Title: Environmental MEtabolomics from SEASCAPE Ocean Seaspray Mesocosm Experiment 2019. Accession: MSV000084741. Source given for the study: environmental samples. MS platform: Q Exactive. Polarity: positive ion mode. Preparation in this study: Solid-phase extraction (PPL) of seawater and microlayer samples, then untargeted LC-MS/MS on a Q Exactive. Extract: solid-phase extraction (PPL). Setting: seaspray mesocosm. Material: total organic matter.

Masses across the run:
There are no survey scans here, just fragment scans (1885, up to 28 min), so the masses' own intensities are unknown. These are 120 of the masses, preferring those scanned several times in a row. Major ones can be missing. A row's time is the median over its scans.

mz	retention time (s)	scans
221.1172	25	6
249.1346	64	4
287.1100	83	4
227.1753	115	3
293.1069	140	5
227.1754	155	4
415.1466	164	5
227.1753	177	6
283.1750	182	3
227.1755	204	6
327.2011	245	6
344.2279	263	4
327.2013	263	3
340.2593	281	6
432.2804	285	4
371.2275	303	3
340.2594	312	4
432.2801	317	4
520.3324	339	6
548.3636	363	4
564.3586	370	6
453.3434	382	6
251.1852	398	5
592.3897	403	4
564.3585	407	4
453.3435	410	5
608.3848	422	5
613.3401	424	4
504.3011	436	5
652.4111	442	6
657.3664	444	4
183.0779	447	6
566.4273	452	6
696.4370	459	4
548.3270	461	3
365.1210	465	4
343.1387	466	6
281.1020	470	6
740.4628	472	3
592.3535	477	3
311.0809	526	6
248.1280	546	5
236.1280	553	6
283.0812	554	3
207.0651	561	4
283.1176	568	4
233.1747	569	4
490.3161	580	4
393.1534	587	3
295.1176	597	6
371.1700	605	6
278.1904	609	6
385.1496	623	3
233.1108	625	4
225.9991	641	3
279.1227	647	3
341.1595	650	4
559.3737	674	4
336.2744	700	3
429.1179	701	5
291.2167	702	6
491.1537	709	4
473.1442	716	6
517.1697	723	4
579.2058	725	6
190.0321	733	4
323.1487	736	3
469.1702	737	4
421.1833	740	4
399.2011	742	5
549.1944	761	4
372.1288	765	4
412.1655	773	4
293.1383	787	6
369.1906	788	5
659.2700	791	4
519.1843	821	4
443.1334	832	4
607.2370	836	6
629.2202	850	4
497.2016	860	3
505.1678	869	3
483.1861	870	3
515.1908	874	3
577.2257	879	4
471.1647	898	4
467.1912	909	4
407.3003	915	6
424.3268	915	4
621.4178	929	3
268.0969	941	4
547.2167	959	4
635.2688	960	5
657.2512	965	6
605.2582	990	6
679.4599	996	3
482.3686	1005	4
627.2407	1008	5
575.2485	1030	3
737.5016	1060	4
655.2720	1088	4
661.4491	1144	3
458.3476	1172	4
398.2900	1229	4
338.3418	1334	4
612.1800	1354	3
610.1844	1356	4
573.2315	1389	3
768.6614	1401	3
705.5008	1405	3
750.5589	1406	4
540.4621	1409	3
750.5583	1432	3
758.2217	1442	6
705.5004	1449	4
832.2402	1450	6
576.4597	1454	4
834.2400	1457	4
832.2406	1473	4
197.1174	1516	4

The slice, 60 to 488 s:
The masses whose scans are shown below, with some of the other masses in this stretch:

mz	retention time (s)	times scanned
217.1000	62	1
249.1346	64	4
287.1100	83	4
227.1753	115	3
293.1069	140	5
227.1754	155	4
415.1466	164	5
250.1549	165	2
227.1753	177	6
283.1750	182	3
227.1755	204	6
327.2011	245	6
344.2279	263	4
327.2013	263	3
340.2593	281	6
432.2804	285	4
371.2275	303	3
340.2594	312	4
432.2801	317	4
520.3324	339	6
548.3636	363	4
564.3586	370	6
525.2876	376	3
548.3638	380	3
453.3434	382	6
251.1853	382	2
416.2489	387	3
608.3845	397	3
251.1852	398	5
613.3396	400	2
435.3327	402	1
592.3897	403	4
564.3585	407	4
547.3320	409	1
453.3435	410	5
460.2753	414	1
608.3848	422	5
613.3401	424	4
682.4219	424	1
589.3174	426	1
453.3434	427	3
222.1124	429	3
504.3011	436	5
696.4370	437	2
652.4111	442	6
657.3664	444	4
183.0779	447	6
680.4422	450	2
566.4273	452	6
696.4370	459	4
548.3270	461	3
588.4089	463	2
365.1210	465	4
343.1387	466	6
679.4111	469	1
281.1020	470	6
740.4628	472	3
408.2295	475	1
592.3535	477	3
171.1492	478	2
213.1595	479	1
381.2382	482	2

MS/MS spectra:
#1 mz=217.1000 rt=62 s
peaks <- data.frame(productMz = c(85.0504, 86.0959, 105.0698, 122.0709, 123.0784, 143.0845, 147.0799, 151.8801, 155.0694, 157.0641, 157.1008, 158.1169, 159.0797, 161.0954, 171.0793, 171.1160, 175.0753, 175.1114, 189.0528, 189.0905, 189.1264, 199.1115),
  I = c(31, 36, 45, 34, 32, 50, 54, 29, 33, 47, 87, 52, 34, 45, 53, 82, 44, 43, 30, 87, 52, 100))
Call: By mass alone: 86.0959 C5H12N+. No confident formula. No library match.

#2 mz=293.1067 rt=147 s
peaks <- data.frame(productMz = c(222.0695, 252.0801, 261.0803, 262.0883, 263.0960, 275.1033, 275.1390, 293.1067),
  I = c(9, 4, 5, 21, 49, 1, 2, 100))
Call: Fragment formulas: 263.0960 C12H15N4OS+, 261.0803 C12H13N4OS+, 252.0801 C11H14N3O2S+, 222.0695 C10H12N3OS+. Level 4: C13H16N4O2S | [M+H]+.

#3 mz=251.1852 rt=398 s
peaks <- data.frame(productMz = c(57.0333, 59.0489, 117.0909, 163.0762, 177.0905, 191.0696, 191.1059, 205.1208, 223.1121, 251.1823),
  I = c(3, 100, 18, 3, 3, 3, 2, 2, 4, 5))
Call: Tentatively Tetrapropylene glycol, CC(O)COC(C)COC(C)COC(C)CO (C12H26O5, [M+H]+). Confidence 0.50. Likely class: Organooxygen compounds.
Structure candidates for C12H26O5 [M+H]+, most likely first: Tetrapropylene glycol, CC(O)COC(C)COC(C)COC(C)CO, p=50%; CC(O)COCC(C)OC(C)COCC(C)O, p=7%; 1-[2-[2-(2-hydroxypropoxy)propoxy]propoxy]propan-2-ol, CC(O)COCC(C)OCC(C)OCC(C)O, p=6%; 3-[3-[3-(3-hydroxypropoxy)propoxy]propoxy]propan-1-ol, OCCCOCCCOCCCOCCCO, p=4%; none of these, p=33%

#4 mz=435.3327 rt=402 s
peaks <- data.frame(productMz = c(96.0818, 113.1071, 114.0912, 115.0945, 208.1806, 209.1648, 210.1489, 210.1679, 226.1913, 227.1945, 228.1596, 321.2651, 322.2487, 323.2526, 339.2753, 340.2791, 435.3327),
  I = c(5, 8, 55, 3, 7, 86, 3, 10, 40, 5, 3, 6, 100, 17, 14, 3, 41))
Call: Tentative composition C24H43N4O3+. Confidence 0.57.

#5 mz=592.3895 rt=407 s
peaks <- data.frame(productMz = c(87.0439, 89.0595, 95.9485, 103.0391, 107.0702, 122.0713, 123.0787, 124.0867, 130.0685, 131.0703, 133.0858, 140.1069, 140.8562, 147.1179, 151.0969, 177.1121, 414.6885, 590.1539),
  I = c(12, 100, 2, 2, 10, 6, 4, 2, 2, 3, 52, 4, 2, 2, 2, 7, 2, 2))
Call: Likely formula C26H54O13 ([M+NH4]+, ion C26H58NO13+). Confidence 0.74. Likely class: Organooxygen compounds.

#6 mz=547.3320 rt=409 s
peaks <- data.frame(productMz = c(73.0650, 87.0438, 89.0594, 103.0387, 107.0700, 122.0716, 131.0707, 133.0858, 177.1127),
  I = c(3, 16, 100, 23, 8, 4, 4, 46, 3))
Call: Fragments: 133.0858 C6H13O3+, 103.0387 C4H7O3+, 89.0594 C4H9O2+. [M+H]+ of C24H50O13, probably dodecaethylene glycol, OCCOCCOCCOCCOCCOCCOCCOCCOCCOCCOCCOCCO. Confidence 0.83.
Structure candidates for C24H50O13 [M+H]+, most likely first: dodecaethylene glycol, OCCOCCOCCOCCOCCOCCOCCOCCOCCOCCOCCOCCO, p=83%; none of these, p=17%

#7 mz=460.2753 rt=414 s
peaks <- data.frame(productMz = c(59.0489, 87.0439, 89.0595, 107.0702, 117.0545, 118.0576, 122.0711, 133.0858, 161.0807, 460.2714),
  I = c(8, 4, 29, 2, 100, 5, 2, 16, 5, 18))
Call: Fragment formulas: 133.0858 C6H13O3+, 117.0545 C5H9O3+, 89.0595 C4H9O2+, 59.0489 C3H7O+. [M+NH4]+ of C19H38O11, probably COC(=O)COCCOCCOCCOCCOCCOCCOCCOCCO. Confidence 0.73. Likely class: Carboxylic acids and derivatives.
Structure candidates for C19H38O11 [M+NH4]+, most likely first: COC(=O)COCCOCCOCCOCCOCCOCCOCCOCCO, p=73%; O=C(O)CCOCCOCCOCCOCCOCCOCCOCCOCCO, p=5%; none of these, p=22%

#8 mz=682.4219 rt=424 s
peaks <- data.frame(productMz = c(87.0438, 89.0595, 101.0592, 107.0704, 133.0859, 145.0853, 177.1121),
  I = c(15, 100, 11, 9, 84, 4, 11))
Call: Assigned product ions: 133.0859 C6H13O3+, 89.0595 C4H9O2+. Likely formula C29H60O16 ([M+NH4]+, ion C29H64NO16+). Confidence 0.79.
Structure candidates for C29H60O16 [M+NH4]+, most likely first: OCCOCCOCCOCCOCCOCCOCCOCC(O)COCCOCCOCCOCCOCCOCCO (in silico), p=9%; COC(O)COCCOCCOCCOCCOCCOCCOCCOCCOCCOCCOCCOCCOCCO, p=5%; OCCOCCOCCOCCOCCOCCOCC(O)CC(O)COCCOCCOCCOCCOCCOCCO (in silico), p=3%; none of these, p=83%

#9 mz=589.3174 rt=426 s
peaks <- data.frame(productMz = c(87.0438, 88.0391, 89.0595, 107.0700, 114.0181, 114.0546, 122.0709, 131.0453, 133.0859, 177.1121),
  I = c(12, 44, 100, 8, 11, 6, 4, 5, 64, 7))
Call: By mass alone: 133.0859 C6H13O3+, 114.0181 C4H4NO3+, 89.0595 C4H9O2+, 88.0391 C3H6NO2+, 87.0438 C4H7O2+. Candidate ion formulas, none certain: C24H49N2O14+ 0.28. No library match.

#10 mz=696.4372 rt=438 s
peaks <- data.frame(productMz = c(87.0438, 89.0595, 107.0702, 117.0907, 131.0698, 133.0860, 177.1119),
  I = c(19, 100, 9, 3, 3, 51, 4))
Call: [M+NH4]+ of C30H62O16, probably HO-PEG15-OH, OCCOCCOCCOCCOCCOCCOCCOCCOCCOCCOCCOCCOCCOCCOCCO. Confidence 0.89. Likely class: Organooxygen compounds.
Structure candidates for C30H62O16 [M+NH4]+, most likely first: HO-PEG15-OH, OCCOCCOCCOCCOCCOCCOCCOCCOCCOCCOCCOCCOCCOCCOCCO, p=89%; none of these, p=11%

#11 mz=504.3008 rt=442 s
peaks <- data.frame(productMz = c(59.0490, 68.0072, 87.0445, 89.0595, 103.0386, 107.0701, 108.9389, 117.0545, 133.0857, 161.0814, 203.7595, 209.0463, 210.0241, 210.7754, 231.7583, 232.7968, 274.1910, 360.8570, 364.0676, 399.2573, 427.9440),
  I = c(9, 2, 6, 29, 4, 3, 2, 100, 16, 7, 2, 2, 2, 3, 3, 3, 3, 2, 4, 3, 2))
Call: Assigned ions: 133.0857 C6H13O3+, 117.0545 C5H9O3+, 89.0595 C4H9O2+, 59.0490 C3H7O+. [M+NH4]+ of C21H42O12, probably COC(=O)COCCOCCOCCOCCOCCOCCOCCOCCOCCO. Confidence 0.77. Likely class: Carboxylic acids and derivatives.
Structure candidates for C21H42O12 [M+NH4]+, most likely first: COC(=O)COCCOCCOCCOCCOCCOCCOCCOCCOCCO, p=77%; none of these, p=23%

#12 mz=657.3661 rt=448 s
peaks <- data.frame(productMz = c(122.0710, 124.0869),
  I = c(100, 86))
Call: [M+Na]+ of C28H58O15, probably HO-PEG14-OH, OCCOCCOCCOCCOCCOCCOCCOCCOCCOCCOCCOCCOCCOCCO. Another ion of the same compound would help confirm this. Confidence 0.80.

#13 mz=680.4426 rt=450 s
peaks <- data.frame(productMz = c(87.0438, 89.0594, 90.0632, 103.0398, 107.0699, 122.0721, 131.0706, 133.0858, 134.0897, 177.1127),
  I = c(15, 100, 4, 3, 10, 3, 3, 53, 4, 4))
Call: Fragments: 133.0858 C6H13O3+, 89.0594 C4H9O2+. Likely formula C30H62O15 ([M+NH4]+, ion C30H66NO15+). Confidence 0.87.
Structure candidates for C30H62O15 [M+NH4]+, most likely first: CCOCCOCCOCCOCCOCCOCCOCCOCCOCCOCCOCCOCCOCCOCCO, p=43%; OCCOCCOCCOCCOCCOCCOCCCCOCCOCCOCCOCCOCCOCCOCCO, p=17%; none of these, p=40%

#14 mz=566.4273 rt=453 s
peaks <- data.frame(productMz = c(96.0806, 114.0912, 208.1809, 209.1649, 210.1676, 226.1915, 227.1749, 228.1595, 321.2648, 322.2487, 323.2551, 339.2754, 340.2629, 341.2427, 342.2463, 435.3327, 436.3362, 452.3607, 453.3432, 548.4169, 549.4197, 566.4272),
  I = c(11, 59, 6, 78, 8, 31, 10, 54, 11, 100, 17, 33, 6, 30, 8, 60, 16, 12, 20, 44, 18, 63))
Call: Losses from the precursor: H2O to 548.4169. Fragment formulas: 322.2487 C18H32N3O2+, 209.1649 C12H21N2O+. Tentative composition C30H56N5O5+. Confidence 0.64.
Structure candidates for C30H55N5O5 [M+H]+, most likely first: O=C1CCCCCNC(=O)CCCCCNC(=O)CCCCCNC(=O)CCCCCNC(=O)CCCCCN1, p=11%; N#CCCCCCNC(=O)CCCCCNC(=O)CCCCCNC(=O)CCCCCNC(=O)CCCCCO (in silico), p=7%; none of these, p=82%

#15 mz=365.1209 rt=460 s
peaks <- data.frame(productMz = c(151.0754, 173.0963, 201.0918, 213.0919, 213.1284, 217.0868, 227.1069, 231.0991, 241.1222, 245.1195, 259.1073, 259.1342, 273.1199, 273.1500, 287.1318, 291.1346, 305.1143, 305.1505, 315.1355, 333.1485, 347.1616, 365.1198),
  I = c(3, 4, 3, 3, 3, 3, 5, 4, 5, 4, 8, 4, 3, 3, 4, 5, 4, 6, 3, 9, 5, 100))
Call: Tentative composition C16H22NaO8+. This scan alone may not settle the call.

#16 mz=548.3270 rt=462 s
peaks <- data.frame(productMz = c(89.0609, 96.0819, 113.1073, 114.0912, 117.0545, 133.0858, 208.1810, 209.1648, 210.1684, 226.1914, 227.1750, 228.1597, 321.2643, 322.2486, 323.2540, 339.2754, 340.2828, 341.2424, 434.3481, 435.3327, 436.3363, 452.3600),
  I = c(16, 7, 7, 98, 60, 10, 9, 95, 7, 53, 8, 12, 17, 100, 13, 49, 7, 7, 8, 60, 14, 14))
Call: Tentative composition C23H50NO13+.

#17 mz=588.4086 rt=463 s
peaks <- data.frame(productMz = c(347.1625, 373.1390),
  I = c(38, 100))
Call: Tentative composition C30H55N5NaO5+. Another ion of the same compound would help confirm this.

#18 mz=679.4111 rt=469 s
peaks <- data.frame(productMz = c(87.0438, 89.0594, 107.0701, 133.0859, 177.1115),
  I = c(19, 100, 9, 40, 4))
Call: [M+H]+ of C30H62O16, probably HO-PEG15-OH, OCCOCCOCCOCCOCCOCCOCCOCCOCCOCCOCCOCCOCCOCCOCCO. Confidence 0.86. Likely class: Organooxygen compounds.
Structure candidates for C30H62O16 [M+H]+, most likely first: HO-PEG15-OH, OCCOCCOCCOCCOCCOCCOCCOCCOCCOCCOCCOCCOCCOCCOCCO, p=86%; none of these, p=14%

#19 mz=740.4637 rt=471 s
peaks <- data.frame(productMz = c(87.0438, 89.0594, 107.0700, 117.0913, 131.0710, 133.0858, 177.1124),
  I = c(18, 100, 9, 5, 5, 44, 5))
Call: [M+NH4]+ of C32H66O17, probably HO-PEG16-OH, OCCOCCOCCOCCOCCOCCOCCOCCOCCOCCOCCOCCOCCOCCOCCOCCO. Confidence 0.84.
Structure candidates for C32H66O17 [M+NH4]+, most likely first: HO-PEG16-OH, OCCOCCOCCOCCOCCOCCOCCOCCOCCOCCOCCOCCOCCOCCOCCOCCO, p=84%; none of these, p=16%

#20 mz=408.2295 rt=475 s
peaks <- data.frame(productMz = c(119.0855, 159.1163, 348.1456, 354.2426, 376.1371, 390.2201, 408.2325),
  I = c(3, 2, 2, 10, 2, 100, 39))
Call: Tentative composition C23H35ClNO3+. Confidence 0.57.
Structure candidates for C23H34ClNO3 [M+H]+, most likely first: CCCCCC(O)c1ccc(N2CCC(Cl)C2CC=CCCCC(=O)O)cc1, p=36%; Pinnarine, CC1=CCC2CCCC3(CCCC3C(C)C=CC(O)C=C(Cl)CCOC1=O)N2, p=11%; none of these, p=53%

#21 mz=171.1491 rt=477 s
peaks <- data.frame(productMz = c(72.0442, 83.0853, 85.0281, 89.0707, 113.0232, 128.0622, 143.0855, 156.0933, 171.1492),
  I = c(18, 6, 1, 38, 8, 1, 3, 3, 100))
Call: Peaks explained: 89.0707 C3H9N2O+, 83.0853 C6H11+, 72.0442 C3H6NO+. Likely formula C9H18N2O ([M+H]+, ion C9H19N2O+). Confidence 0.88.
Structure candidates for C9H18N2O [M+H]+, most likely first: 3-Cyclohexyl-1,1-dimethylurea, CN(C)C(=O)NC1CCCCC1, p=27%; none of these, p=73%

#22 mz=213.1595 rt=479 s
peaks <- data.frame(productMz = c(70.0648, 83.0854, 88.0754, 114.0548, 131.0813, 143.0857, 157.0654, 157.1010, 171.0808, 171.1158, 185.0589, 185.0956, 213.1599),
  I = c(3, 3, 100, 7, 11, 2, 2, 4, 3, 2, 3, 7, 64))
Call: Likely formula C11H20N2O2 ([M+H]+, ion C11H21N2O2+). Confidence 0.93. Likely class: Oxazinanes. This scan alone may not settle the call.
Structure candidates for C11H20N2O2 [M+H]+, most likely first: N-cyclohexylmorpholine-4-carboxamide, O=C(NC1CCCCC1)N1CCOCC1, p=47%; none of these, p=53%

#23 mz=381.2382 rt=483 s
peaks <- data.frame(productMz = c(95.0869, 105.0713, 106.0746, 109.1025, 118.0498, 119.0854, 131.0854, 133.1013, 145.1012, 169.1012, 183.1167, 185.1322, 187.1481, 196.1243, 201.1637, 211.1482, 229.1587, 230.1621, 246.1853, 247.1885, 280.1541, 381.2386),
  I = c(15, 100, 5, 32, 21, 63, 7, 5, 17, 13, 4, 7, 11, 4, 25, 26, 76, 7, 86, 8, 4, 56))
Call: By mass alone: 169.1012 C13H13+, 145.1012 C11H13+, 131.0854 C10H11+, 119.0854 C9H11+, 118.0498 C4H8NO3+. No confident formula. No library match.

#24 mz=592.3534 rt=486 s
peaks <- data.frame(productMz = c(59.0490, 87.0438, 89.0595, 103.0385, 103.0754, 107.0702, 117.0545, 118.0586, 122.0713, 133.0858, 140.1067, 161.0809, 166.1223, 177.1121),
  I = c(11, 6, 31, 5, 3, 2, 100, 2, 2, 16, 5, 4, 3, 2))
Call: [M+NH4]+ of C25H50O14, probably COC(=O)COCCOCCOCCOCCOCCOCCOCCOCCOCCOCCOCCO. Confidence 0.73.
Structure candidates for C25H50O14 [M+NH4]+, most likely first: COC(=O)COCCOCCOCCOCCOCCOCCOCCOCCOCCOCCOCCO, p=73%; none of these, p=27%

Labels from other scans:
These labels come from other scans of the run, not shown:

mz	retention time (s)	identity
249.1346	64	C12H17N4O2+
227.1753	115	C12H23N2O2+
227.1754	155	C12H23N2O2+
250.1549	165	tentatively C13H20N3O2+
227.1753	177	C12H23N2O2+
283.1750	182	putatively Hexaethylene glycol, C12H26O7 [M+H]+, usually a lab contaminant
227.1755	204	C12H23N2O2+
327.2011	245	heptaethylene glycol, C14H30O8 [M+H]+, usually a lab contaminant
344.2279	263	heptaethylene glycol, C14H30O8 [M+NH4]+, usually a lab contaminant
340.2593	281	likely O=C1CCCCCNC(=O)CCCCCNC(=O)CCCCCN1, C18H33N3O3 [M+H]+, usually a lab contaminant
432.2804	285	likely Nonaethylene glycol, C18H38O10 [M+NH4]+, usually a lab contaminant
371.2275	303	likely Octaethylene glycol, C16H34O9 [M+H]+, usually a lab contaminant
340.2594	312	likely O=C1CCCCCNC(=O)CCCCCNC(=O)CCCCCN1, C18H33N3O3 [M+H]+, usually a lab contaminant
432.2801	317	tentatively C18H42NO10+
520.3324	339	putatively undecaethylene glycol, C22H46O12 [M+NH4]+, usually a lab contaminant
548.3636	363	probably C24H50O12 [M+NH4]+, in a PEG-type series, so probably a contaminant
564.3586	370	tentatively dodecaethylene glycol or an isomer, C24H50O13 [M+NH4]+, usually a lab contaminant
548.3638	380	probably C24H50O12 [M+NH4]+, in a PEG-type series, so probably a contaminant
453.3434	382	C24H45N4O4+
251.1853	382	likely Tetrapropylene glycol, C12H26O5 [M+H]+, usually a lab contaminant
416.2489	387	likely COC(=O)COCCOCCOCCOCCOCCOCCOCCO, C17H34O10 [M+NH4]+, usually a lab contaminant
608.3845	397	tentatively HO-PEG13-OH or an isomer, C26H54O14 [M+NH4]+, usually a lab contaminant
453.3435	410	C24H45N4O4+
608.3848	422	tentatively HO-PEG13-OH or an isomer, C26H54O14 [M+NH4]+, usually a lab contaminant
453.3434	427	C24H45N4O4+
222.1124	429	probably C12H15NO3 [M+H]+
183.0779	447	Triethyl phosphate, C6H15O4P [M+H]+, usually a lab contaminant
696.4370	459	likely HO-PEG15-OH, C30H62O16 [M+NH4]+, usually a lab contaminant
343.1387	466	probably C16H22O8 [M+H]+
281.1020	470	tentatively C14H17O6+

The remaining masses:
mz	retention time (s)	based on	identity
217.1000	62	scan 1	no label
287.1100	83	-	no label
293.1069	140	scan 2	probably C13H16N4O2S [M+H]+
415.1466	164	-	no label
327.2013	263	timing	probably [M+H]+ of the molecule that gives 344.2279 (heptaethylene glycol), usually a lab contaminant
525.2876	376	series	likely a PEG-type polymer or detergent, one of a series with steps of C2H4O
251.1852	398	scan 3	tentatively Tetrapropylene glycol, C12H26O5 [M+H]+, usually a lab contaminant
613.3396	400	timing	probably [M+Na]+ of the molecule that gives 608.3845 (tentatively HO-PEG13-OH or an isomer), usually a lab contaminant
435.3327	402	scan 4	tentatively C24H43N4O3+
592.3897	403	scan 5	probably C26H54O13 [M+NH4]+, in a PEG-type series, so probably a contaminant
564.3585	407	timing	probably [M+NH4]+ of the molecule that gives 547.3320 (likely dodecaethylene glycol), usually a lab contaminant
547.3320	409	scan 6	likely dodecaethylene glycol, C24H50O13 [M+H]+, usually a lab contaminant
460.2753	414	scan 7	likely COC(=O)COCCOCCOCCOCCOCCOCCOCCOCCO, C19H38O11 [M+NH4]+, usually a lab contaminant
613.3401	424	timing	probably [M+Na]+ of the molecule that gives 608.3848 (tentatively HO-PEG13-OH or an isomer), usually a lab contaminant
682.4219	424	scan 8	probably C29H60O16 [M+NH4]+
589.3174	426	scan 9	no label
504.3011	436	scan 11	likely COC(=O)COCCOCCOCCOCCOCCOCCOCCOCCOCCO, C21H42O12 [M+NH4]+, usually a lab contaminant
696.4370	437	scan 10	likely HO-PEG15-OH, C30H62O16 [M+NH4]+, usually a lab contaminant
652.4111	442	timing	probably [M+NH4]+ of the molecule that gives 657.3664 (likely HO-PEG14-OH), usually a lab contaminant
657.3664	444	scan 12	likely HO-PEG14-OH, C28H58O15 [M+Na]+, usually a lab contaminant
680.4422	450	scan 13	probably C30H62O15 [M+NH4]+, in a PEG-type series, so probably a contaminant
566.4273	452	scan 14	tentatively C30H56N5O5+
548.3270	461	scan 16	tentatively C23H50NO13+, in a PEG-type series, so probably a contaminant
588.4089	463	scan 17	tentatively C30H55N5NaO5+
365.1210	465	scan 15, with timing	probably [M+Na]+ of the molecule that gives 343.1387 (C16H22O8)
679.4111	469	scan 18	likely HO-PEG15-OH, C30H62O16 [M+H]+, usually a lab contaminant
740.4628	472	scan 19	likely HO-PEG16-OH, C32H66O17 [M+NH4]+, usually a lab contaminant
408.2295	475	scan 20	tentatively C23H35ClNO3+
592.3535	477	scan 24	likely COC(=O)COCCOCCOCCOCCOCCOCCOCCOCCOCCOCCOCCO, C25H50O14 [M+NH4]+, usually a lab contaminant
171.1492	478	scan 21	probably C9H18N2O [M+H]+
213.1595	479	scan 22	probably C11H20N2O2 [M+H]+
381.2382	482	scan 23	no label

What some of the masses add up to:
- At 263 s, 2 masses probably come from one molecule, heptaethylene glycol (C14H30O8), usually a lab contaminant: 344.2279 [M+NH4]+ and 327.2013 [M+H]+.
- At 397 s, 2 masses probably come from one molecule, tentatively HO-PEG13-OH or an isomer (C26H54O14), usually a lab contaminant: 608.3845 [M+NH4]+ and 613.3396 [M+Na]+.
- At 409 s, 2 masses probably come from one molecule, likely dodecaethylene glycol (C24H50O13), usually a lab contaminant: 547.3320 [M+H]+ and 564.3585 [M+NH4]+.
- At 422 s, 2 masses probably come from one molecule, tentatively HO-PEG13-OH or an isomer (C26H54O14), usually a lab contaminant: 608.3848 [M+NH4]+ and 613.3401 [M+Na]+.
- At 444 s, 2 masses probably come from one molecule, likely HO-PEG14-OH (C28H58O15), usually a lab contaminant: 657.3664 [M+Na]+ and 652.4111 [M+NH4]+.
- At 466 s, 2 masses probably come from one molecule, C16H22O8: 343.1387 [M+H]+ and 365.1210 [M+Na]+.